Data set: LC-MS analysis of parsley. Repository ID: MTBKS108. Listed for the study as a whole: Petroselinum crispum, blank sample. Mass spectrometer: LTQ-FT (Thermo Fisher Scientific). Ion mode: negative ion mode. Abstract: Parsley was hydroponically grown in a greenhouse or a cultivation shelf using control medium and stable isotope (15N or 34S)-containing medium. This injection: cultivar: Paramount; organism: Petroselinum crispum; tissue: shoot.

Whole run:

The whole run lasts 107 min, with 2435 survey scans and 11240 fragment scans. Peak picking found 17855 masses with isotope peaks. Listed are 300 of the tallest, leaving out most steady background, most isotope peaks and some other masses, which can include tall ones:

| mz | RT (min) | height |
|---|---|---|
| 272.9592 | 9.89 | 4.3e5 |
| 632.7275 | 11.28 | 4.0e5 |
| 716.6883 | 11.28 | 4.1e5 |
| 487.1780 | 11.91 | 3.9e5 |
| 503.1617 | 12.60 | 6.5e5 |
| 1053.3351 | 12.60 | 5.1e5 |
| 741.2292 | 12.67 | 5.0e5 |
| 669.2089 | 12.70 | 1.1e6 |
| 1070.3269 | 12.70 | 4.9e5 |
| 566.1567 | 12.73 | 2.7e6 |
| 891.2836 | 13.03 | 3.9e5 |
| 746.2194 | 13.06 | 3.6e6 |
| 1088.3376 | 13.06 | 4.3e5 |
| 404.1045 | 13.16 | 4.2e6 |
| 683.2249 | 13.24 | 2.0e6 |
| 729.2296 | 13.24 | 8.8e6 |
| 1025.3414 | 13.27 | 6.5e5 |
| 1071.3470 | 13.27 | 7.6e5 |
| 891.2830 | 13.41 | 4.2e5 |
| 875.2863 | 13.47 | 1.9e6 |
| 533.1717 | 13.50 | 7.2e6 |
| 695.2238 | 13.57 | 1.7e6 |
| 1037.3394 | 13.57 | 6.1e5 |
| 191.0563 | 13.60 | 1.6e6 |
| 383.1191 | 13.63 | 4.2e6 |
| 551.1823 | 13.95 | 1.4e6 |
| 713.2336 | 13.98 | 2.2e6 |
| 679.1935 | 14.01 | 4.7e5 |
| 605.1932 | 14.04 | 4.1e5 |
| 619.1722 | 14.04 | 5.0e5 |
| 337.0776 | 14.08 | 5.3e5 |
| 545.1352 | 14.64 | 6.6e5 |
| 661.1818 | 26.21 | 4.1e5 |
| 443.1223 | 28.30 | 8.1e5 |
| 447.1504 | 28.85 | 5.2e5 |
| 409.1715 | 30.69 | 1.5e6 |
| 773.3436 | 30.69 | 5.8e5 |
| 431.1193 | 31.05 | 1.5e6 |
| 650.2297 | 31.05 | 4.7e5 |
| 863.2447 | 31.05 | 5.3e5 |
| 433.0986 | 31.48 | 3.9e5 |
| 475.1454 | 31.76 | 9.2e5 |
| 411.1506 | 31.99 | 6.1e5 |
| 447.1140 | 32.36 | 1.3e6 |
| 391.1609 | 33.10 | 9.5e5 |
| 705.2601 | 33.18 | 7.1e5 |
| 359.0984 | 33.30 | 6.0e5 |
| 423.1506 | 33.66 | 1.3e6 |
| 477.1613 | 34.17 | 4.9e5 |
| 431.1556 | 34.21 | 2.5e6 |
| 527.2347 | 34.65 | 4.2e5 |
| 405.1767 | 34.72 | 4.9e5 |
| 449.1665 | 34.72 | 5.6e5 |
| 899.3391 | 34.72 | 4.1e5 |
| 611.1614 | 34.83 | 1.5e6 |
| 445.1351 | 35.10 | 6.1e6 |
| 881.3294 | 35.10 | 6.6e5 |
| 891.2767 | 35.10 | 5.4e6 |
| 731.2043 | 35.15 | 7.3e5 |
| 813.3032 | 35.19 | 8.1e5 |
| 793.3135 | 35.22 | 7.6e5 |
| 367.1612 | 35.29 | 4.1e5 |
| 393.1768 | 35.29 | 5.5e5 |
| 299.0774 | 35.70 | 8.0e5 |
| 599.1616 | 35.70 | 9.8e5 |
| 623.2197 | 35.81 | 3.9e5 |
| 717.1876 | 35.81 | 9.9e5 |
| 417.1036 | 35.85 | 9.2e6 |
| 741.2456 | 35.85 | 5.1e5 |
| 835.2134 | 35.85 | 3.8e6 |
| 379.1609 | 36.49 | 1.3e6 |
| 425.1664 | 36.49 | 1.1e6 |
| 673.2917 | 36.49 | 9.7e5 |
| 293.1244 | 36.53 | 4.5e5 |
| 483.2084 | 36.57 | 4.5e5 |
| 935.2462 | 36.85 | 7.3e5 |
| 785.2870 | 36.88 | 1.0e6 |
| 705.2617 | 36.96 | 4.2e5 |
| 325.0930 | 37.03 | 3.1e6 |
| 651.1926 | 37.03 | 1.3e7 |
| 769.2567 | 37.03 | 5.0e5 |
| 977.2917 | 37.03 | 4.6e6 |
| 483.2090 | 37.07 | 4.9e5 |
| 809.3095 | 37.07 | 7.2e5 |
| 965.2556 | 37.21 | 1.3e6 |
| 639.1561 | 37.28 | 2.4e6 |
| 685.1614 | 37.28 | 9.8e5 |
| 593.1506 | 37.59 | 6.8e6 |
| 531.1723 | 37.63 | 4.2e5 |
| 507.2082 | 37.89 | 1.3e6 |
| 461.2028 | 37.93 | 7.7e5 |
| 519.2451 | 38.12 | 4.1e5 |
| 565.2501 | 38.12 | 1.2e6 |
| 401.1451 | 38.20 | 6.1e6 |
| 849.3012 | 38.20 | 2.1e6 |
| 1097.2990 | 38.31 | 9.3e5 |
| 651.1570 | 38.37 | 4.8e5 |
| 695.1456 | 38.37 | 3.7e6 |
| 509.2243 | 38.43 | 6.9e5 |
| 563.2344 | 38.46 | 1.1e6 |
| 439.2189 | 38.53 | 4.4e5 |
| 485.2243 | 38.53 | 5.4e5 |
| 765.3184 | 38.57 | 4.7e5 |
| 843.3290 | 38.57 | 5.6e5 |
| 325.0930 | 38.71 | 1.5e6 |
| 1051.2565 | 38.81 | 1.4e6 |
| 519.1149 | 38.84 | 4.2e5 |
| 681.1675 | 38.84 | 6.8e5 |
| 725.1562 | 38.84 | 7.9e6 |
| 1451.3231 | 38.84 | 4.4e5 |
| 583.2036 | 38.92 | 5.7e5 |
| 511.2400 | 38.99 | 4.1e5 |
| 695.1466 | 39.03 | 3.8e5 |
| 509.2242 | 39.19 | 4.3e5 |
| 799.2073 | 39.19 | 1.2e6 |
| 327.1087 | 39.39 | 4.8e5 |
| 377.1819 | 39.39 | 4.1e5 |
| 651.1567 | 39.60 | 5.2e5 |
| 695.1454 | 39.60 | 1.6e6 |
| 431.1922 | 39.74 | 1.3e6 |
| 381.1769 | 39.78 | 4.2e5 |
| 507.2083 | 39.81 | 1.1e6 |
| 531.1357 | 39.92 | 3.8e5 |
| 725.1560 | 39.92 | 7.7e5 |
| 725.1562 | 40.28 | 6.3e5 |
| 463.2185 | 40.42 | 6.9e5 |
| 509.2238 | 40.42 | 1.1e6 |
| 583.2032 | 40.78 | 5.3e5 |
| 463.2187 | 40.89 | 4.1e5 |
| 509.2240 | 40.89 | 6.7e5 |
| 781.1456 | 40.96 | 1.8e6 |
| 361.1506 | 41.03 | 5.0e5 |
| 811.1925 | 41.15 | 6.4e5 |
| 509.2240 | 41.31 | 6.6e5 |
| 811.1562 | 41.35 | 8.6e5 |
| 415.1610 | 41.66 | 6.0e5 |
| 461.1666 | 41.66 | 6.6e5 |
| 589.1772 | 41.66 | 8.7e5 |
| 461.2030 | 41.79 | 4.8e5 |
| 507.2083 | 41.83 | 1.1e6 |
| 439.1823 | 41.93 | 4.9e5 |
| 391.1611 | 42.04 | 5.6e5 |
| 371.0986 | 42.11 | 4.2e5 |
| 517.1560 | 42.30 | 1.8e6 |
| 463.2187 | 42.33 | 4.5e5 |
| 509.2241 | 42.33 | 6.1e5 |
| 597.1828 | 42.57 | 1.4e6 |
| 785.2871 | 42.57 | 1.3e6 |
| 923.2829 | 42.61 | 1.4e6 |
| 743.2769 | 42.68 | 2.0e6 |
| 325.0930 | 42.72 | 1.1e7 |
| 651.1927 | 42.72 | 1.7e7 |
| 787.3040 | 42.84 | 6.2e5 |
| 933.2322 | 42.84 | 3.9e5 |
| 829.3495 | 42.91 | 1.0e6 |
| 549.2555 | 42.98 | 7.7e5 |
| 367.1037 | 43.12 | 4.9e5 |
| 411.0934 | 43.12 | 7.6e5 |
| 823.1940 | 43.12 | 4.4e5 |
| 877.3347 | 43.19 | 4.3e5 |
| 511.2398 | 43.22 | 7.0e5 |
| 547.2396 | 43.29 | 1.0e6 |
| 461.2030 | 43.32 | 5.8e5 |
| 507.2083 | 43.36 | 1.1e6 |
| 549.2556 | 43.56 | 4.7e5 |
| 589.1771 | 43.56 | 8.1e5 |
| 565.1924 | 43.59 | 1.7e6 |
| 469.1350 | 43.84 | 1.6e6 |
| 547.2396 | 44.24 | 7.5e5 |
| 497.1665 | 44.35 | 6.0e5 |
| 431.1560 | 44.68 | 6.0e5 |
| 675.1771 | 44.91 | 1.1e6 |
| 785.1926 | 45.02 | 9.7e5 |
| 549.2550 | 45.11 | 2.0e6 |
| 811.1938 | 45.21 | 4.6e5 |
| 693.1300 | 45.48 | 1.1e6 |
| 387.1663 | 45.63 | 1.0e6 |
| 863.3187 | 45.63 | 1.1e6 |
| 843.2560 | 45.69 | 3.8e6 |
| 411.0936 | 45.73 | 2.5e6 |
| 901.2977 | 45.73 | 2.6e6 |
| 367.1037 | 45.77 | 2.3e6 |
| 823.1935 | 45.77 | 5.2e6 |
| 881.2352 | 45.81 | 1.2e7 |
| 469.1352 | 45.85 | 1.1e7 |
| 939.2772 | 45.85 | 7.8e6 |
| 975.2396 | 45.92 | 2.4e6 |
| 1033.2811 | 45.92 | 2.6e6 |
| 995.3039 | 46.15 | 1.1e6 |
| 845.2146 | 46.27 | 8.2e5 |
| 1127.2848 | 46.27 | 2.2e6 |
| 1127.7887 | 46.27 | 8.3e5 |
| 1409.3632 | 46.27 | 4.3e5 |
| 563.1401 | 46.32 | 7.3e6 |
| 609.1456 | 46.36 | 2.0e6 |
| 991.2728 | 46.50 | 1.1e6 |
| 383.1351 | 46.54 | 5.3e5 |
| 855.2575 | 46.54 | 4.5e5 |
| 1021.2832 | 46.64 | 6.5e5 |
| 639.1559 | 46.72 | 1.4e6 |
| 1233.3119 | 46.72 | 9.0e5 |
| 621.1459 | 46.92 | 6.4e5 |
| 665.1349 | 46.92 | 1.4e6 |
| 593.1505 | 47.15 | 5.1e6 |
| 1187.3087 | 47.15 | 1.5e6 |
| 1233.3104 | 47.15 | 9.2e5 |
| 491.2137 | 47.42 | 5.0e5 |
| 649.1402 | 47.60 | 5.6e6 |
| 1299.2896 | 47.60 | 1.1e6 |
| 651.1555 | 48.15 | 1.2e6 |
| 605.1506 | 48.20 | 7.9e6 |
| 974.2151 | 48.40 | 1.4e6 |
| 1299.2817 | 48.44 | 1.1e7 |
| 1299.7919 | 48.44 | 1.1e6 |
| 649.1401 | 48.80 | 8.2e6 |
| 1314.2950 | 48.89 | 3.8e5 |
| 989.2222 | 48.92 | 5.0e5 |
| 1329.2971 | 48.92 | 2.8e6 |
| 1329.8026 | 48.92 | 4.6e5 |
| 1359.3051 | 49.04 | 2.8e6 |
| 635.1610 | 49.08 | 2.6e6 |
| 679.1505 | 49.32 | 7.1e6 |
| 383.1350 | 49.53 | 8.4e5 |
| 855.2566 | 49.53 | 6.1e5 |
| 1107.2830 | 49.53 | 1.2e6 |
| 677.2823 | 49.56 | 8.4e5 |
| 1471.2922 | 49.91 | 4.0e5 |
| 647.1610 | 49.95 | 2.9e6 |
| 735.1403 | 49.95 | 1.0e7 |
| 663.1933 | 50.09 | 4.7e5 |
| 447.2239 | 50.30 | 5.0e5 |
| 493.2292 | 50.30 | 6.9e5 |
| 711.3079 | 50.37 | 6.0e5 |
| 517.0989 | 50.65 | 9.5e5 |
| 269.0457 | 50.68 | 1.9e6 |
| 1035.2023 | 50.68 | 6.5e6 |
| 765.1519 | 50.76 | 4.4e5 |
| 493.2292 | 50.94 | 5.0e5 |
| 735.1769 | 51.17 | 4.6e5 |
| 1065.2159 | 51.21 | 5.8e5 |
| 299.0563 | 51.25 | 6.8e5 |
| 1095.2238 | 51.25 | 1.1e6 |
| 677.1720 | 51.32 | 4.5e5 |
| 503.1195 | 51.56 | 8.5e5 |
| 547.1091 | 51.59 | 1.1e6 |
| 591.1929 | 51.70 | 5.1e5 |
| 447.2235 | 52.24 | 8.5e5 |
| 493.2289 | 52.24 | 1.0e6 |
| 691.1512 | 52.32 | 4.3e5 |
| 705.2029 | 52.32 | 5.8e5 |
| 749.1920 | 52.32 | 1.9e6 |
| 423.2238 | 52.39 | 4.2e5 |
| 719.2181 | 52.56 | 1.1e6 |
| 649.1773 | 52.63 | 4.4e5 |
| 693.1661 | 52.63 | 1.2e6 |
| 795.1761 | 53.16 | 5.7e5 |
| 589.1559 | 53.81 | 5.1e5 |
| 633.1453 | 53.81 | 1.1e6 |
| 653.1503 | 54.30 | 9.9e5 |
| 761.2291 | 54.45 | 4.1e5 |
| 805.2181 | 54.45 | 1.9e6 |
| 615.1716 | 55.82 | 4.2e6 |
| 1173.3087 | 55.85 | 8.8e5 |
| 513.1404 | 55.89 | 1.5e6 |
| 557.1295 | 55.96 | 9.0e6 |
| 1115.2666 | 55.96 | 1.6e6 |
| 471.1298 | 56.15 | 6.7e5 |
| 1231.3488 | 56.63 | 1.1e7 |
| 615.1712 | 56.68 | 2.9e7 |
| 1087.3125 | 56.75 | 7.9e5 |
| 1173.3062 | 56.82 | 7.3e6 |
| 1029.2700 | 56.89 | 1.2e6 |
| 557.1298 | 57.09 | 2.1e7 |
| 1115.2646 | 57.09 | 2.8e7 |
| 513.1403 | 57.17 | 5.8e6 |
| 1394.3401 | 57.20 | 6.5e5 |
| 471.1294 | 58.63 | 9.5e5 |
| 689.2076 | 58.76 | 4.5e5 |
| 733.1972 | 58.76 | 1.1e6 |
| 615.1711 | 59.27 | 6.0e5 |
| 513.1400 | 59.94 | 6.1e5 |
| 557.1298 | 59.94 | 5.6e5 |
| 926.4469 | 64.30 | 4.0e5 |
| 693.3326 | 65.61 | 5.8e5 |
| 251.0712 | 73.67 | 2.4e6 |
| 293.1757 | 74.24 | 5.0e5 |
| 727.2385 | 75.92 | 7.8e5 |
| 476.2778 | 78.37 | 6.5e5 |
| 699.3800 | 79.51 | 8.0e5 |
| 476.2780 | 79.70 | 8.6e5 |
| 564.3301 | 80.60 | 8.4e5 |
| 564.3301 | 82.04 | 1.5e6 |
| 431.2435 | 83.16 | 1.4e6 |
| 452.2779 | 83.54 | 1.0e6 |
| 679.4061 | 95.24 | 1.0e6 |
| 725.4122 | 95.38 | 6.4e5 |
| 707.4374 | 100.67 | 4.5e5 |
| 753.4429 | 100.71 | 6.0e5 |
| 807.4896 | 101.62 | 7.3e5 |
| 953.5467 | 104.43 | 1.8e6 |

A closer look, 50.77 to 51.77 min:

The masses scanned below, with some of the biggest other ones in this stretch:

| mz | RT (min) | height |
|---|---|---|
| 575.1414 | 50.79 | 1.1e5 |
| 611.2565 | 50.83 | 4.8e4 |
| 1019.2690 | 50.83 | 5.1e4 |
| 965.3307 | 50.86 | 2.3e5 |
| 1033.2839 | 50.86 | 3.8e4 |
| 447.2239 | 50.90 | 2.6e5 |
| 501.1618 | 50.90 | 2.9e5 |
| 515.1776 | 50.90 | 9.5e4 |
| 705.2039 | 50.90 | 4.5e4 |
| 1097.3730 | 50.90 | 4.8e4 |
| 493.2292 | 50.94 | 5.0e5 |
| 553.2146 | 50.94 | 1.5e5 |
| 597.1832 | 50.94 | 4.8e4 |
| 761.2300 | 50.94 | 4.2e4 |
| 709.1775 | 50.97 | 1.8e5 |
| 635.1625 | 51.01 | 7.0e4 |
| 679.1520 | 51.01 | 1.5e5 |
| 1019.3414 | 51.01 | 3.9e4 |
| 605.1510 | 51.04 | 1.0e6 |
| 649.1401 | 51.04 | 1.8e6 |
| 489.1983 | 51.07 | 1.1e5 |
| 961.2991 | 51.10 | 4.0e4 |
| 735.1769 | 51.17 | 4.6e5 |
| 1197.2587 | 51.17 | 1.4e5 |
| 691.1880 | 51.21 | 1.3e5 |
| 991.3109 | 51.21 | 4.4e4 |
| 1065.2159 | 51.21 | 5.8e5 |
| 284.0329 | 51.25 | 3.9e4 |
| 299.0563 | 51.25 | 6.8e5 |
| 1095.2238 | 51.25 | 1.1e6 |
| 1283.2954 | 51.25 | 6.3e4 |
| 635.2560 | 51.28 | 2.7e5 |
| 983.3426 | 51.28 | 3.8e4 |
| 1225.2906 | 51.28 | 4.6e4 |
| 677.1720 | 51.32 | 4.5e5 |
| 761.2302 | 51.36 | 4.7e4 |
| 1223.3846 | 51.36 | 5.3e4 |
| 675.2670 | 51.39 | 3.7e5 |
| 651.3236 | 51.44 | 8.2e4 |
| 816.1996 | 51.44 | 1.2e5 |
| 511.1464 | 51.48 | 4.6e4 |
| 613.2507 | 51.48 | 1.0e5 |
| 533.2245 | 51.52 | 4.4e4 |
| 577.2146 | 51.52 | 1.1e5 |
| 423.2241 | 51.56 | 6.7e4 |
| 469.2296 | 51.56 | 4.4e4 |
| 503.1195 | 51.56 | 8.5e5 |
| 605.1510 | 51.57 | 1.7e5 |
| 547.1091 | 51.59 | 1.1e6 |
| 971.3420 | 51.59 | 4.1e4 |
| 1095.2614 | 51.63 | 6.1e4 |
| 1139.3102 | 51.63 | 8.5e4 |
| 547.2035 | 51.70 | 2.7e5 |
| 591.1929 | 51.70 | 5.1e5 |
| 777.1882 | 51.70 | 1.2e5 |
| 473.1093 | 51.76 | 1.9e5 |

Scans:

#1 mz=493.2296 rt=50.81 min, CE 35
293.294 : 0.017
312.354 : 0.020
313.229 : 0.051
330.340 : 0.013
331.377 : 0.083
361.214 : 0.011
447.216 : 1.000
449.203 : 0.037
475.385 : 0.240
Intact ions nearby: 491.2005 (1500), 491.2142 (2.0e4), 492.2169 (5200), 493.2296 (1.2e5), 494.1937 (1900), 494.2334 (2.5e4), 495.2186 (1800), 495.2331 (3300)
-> Ion formula probably C22H37O12-. Another ion of the same compound would help confirm this. Some main peaks are unassigned, so the spectrum may be mixed.

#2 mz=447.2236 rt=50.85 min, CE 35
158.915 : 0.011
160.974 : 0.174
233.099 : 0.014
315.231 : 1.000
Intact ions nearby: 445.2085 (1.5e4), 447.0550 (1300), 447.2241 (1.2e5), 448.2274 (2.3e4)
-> Ion formula probably C21H35O10-. A better scan would help confirm this. Some main peaks are unassigned, so the spectrum may be mixed.

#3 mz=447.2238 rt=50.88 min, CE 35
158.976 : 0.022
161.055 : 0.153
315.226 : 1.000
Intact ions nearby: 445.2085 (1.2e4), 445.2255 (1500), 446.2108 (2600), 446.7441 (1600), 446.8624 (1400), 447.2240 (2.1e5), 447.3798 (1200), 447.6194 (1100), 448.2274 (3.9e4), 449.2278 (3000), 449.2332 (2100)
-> Ion formula probably C21H35O10-. A better scan would help confirm this. Some main peaks are unassigned, so the spectrum may be mixed.

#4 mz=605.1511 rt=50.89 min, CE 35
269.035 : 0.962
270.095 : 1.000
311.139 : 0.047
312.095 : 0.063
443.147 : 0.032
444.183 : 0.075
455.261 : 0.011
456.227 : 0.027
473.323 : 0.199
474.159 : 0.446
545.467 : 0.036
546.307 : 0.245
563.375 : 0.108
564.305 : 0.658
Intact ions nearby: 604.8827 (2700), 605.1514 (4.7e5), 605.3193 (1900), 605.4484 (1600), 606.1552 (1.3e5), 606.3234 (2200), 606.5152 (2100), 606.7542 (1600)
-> Ion formula probably C28H29O15-. A better scan would help confirm this. Some main peaks are unassigned, so the spectrum may be mixed.

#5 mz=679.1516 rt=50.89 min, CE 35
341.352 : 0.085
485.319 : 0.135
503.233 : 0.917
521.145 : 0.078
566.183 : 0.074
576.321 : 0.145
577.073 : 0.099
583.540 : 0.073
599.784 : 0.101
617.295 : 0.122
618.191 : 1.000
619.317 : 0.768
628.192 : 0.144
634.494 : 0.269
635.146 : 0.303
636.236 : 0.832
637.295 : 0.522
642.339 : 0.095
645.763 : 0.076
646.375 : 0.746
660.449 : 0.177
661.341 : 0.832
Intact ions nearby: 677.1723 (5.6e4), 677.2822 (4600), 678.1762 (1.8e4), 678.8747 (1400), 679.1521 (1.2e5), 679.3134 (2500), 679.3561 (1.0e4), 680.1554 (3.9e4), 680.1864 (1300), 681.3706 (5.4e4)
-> Ion formula probably C30H31O18-. Some main peaks are unassigned, so the spectrum may be mixed.

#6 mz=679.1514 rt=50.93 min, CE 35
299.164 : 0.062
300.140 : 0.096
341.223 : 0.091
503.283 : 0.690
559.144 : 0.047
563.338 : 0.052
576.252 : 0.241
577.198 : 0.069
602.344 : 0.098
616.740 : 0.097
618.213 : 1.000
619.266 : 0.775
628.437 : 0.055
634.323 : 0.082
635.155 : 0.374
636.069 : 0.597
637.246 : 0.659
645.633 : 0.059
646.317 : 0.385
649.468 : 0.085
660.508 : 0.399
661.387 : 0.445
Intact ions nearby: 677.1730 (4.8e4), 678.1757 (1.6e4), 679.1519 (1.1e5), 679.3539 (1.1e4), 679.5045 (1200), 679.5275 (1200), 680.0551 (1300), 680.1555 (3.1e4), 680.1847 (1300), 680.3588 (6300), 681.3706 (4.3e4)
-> Ion formula probably C30H31O18-. Some main peaks are unassigned, so the spectrum may be mixed.

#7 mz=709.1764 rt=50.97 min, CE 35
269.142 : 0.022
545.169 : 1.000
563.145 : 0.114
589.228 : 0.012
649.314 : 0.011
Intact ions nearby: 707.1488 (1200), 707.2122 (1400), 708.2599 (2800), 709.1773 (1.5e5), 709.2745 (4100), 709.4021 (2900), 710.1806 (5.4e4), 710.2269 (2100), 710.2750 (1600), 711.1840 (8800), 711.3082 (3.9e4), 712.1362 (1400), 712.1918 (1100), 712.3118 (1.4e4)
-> Formula candidates: C27H37N2O18S-, score 0.17. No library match.

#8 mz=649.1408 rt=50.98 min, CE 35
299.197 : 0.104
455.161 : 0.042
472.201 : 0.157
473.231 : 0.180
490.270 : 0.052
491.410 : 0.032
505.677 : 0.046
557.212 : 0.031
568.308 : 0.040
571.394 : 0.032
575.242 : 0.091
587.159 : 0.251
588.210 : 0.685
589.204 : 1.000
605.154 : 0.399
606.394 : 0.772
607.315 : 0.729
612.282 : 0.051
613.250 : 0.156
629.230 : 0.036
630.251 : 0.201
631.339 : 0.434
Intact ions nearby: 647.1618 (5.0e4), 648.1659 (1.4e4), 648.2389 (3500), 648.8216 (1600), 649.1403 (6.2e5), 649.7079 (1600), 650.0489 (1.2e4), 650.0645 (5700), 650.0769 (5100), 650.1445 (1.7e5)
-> Ion formula probably C29H29O17-. Some main peaks are unassigned, so the spectrum may be mixed.

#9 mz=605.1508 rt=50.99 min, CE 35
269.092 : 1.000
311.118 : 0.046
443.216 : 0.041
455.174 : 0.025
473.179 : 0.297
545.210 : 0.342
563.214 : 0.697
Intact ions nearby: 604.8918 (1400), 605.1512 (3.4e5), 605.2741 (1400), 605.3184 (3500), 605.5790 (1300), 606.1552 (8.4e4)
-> Ion formula probably C28H29O15-. A better scan would help confirm this. Some main peaks are unassigned, so the spectrum may be mixed.

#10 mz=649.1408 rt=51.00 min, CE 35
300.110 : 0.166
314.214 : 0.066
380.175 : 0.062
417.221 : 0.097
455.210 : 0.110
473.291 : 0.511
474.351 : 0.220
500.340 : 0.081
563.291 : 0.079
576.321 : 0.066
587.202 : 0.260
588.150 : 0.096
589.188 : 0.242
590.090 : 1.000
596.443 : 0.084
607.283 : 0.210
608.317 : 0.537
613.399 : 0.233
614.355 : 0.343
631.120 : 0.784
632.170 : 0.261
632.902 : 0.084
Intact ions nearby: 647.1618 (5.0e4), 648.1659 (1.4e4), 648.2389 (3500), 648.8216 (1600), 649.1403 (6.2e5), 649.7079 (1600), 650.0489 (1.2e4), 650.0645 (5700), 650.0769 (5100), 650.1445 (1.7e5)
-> Ion formula probably C29H29O17-. Some main peaks are unassigned, so the spectrum may be mixed.

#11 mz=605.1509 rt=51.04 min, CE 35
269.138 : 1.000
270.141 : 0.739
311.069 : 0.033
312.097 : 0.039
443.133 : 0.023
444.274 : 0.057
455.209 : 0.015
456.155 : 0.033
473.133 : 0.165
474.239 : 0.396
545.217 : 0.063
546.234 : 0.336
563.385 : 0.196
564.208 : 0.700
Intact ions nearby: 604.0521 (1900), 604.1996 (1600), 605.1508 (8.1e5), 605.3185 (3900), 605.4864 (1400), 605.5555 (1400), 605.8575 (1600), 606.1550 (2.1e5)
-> Ion formula probably C28H29O15-. A better scan would help confirm this.

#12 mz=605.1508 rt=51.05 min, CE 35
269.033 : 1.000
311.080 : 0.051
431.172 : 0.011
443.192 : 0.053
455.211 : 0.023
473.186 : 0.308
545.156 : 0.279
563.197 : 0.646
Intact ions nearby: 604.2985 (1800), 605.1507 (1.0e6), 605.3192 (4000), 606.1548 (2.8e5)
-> Ion formula probably C28H29O15-. A better scan would help confirm this.

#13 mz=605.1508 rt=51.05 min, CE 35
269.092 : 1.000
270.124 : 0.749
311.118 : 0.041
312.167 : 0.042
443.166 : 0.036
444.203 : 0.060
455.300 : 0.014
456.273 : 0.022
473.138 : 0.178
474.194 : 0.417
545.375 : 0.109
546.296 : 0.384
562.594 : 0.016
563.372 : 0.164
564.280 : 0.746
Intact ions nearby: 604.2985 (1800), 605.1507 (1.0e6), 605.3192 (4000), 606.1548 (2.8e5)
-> Ion formula probably C28H29O15-. A better scan would help confirm this. Some main peaks are unassigned, so the spectrum may be mixed.

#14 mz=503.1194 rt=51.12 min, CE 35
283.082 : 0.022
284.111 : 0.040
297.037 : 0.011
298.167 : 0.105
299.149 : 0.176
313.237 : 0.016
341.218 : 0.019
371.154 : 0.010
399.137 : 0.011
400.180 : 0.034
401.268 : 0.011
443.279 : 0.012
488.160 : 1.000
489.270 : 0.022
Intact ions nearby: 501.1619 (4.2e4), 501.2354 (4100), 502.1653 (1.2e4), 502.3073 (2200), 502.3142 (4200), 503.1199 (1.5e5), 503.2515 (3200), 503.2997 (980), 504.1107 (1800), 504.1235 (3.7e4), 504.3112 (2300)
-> Ion formula probably C24H23O12-. A better scan would help confirm this. Some main peaks are unassigned, so the spectrum may be mixed.

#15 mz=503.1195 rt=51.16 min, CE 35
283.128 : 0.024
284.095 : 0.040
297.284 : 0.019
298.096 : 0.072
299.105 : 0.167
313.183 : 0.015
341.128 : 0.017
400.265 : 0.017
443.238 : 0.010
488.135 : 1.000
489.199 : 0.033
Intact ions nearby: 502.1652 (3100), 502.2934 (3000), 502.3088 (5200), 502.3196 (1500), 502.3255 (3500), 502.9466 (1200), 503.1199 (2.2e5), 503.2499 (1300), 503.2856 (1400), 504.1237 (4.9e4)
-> Ion formula probably C24H23O12-. A better scan would help confirm this. Some main peaks are unassigned, so the spectrum may be mixed.

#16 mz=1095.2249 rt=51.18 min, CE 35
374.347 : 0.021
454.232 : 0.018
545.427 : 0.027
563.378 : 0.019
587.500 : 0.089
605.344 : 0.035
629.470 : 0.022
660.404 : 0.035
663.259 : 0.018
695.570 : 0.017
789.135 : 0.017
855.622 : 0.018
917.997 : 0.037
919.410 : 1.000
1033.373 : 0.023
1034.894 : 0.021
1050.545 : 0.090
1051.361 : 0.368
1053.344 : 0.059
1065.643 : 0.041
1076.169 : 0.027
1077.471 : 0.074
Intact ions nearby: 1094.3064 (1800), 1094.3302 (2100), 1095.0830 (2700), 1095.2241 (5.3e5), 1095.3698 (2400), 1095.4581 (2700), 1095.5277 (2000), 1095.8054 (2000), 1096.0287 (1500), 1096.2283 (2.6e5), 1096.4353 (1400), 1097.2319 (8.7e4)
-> Ion formula probably C50H47O28-. Some main peaks are unassigned, so the spectrum may be mixed.

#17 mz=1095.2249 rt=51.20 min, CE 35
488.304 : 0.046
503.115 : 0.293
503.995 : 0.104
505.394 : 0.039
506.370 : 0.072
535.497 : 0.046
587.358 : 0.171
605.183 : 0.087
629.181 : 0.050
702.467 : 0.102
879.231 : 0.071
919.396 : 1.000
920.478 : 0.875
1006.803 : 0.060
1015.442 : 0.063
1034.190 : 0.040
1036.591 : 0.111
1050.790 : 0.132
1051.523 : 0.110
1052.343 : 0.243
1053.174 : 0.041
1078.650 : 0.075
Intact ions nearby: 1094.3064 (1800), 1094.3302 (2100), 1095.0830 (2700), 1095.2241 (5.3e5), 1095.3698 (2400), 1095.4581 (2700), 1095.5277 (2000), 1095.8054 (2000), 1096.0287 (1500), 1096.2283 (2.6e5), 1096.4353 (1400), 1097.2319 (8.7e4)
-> Ion formula probably C50H47O28-. Some main peaks are unassigned, so the spectrum may be mixed.

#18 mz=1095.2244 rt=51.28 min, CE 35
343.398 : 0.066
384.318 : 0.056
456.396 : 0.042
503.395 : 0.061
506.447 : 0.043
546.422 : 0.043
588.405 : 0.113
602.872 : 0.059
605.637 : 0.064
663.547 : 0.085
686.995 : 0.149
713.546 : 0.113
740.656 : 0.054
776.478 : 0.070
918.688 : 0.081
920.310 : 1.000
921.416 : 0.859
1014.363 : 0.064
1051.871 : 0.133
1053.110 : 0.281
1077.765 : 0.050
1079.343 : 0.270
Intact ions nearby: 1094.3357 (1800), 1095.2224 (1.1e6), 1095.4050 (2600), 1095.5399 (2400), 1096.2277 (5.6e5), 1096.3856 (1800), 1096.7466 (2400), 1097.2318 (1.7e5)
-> Ion formula probably C50H47O28-. Some main peaks are unassigned, so the spectrum may be mixed.

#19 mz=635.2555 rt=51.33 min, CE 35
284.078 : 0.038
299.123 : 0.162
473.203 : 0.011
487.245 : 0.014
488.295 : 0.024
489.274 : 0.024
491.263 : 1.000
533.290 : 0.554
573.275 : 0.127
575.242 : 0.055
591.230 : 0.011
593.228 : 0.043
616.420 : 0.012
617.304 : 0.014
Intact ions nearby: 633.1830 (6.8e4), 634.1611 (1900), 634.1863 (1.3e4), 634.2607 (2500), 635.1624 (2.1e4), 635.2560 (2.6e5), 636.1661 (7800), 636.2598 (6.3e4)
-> Formula candidates: C36H38F3N2O3S-, score 0.36. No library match.

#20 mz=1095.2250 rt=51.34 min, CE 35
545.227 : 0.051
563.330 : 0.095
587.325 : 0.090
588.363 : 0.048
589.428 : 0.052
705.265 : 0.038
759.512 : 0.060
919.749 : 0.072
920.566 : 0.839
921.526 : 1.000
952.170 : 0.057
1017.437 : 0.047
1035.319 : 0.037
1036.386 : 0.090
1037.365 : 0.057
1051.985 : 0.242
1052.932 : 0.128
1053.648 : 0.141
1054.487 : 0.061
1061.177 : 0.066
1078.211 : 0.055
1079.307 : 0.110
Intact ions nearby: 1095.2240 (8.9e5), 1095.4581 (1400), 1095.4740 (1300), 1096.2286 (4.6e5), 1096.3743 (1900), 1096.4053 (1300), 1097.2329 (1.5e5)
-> Ion formula probably C50H47O28-. Some main peaks are unassigned, so the spectrum may be mixed.

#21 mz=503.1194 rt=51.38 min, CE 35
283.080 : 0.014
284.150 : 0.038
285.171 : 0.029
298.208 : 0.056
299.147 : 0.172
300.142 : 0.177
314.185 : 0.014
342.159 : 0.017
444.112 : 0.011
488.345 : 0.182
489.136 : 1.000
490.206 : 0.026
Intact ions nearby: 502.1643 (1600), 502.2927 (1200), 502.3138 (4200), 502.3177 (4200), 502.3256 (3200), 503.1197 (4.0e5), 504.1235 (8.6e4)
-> Ion formula probably C24H23O12-. A better scan would help confirm this. Some main peaks are unassigned, so the spectrum may be mixed.

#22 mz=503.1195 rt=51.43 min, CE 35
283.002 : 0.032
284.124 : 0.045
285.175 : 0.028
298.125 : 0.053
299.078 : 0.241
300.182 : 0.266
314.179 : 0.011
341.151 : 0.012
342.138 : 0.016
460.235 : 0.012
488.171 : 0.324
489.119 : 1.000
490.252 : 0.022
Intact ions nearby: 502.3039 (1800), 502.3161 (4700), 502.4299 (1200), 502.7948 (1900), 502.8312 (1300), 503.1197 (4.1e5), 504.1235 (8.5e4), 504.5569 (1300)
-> Ion formula probably C24H23O12-. A better scan would help confirm this. Some main peaks are unassigned, so the spectrum may be mixed.

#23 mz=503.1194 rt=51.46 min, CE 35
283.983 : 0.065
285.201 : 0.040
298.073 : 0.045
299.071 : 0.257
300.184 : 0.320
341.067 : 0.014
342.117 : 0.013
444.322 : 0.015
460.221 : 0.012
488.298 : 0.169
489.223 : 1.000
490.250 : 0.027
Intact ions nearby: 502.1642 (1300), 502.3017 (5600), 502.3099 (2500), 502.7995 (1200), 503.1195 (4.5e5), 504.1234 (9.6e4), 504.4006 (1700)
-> Ion formula probably C24H23O12-. A better scan would help confirm this. Some main peaks are unassigned, so the spectrum may be mixed.

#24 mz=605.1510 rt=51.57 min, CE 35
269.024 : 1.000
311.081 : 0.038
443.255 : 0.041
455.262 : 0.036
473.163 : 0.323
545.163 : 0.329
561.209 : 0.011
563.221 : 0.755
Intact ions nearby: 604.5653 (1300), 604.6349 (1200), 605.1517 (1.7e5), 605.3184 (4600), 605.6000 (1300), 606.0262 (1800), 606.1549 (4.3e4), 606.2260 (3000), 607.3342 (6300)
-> The ion is C28H29O15-. A better scan would help confirm this.

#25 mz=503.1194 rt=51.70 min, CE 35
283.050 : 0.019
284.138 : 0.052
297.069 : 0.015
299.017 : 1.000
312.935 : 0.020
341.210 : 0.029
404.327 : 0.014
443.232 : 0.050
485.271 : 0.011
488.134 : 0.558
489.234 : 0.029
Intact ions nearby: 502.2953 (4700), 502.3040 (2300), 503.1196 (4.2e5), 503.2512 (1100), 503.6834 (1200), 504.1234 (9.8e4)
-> Ion formula probably C24H23O12-. A better scan would help confirm this.

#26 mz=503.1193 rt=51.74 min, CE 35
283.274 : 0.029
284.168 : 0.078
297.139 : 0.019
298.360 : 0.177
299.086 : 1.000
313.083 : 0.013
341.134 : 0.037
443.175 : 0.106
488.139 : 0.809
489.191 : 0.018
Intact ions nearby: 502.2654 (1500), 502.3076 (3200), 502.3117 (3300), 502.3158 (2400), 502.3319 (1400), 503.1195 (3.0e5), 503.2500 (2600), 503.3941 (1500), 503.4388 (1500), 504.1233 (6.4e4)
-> Ion formula probably C24H23O12-. A better scan would help confirm this. Some main peaks are unassigned, so the spectrum may be mixed.

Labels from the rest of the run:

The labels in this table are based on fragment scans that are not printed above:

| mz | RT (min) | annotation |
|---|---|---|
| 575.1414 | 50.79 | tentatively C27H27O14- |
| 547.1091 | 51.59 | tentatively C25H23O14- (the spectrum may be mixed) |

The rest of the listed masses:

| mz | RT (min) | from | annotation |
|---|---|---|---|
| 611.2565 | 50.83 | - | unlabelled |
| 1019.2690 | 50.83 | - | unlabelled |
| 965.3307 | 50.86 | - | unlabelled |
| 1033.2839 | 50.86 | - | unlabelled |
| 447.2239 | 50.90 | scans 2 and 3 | tentatively C21H35O10- (the spectrum may be mixed) |
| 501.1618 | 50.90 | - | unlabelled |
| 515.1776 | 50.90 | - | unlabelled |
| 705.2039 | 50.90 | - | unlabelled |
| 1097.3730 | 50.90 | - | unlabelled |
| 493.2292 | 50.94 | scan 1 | tentatively C22H37O12- (the spectrum may be mixed) |
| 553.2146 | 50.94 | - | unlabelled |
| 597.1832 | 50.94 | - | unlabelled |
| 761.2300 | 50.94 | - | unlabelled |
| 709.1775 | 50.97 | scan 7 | unlabelled |
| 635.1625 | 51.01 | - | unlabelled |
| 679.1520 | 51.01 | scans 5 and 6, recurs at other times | tentatively C30H31O18- (the spectrum may be mixed) (perhaps background, or a peak's tail) |
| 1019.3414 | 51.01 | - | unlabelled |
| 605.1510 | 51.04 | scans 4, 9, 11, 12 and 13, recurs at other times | tentatively C28H29O15- (the spectrum may be mixed) (perhaps background, or a peak's tail) |
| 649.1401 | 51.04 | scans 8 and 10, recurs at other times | tentatively C29H29O17- (the spectrum may be mixed) (perhaps background, or a peak's tail) |
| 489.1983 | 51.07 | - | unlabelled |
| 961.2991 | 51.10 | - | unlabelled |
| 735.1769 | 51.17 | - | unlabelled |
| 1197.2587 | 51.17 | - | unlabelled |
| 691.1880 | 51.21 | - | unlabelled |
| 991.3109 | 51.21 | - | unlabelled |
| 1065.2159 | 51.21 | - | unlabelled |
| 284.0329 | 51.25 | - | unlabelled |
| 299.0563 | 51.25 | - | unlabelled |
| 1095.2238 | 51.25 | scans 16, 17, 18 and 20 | tentatively C50H47O28- (the spectrum may be mixed) |
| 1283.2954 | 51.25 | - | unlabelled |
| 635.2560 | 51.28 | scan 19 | unlabelled |
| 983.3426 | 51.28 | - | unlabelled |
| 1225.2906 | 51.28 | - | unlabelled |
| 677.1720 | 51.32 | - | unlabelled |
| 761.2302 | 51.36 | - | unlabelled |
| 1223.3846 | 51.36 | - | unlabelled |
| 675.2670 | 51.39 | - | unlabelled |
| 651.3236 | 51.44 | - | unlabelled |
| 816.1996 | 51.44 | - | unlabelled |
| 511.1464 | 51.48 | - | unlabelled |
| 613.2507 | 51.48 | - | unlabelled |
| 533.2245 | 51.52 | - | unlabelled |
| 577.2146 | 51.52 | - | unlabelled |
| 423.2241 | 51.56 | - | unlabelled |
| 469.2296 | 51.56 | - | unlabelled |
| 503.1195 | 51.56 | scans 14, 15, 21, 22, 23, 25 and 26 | tentatively C24H23O12- (the spectrum may be mixed) |
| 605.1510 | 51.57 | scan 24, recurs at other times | probably C28H29O15- (perhaps background, or a peak's tail) |
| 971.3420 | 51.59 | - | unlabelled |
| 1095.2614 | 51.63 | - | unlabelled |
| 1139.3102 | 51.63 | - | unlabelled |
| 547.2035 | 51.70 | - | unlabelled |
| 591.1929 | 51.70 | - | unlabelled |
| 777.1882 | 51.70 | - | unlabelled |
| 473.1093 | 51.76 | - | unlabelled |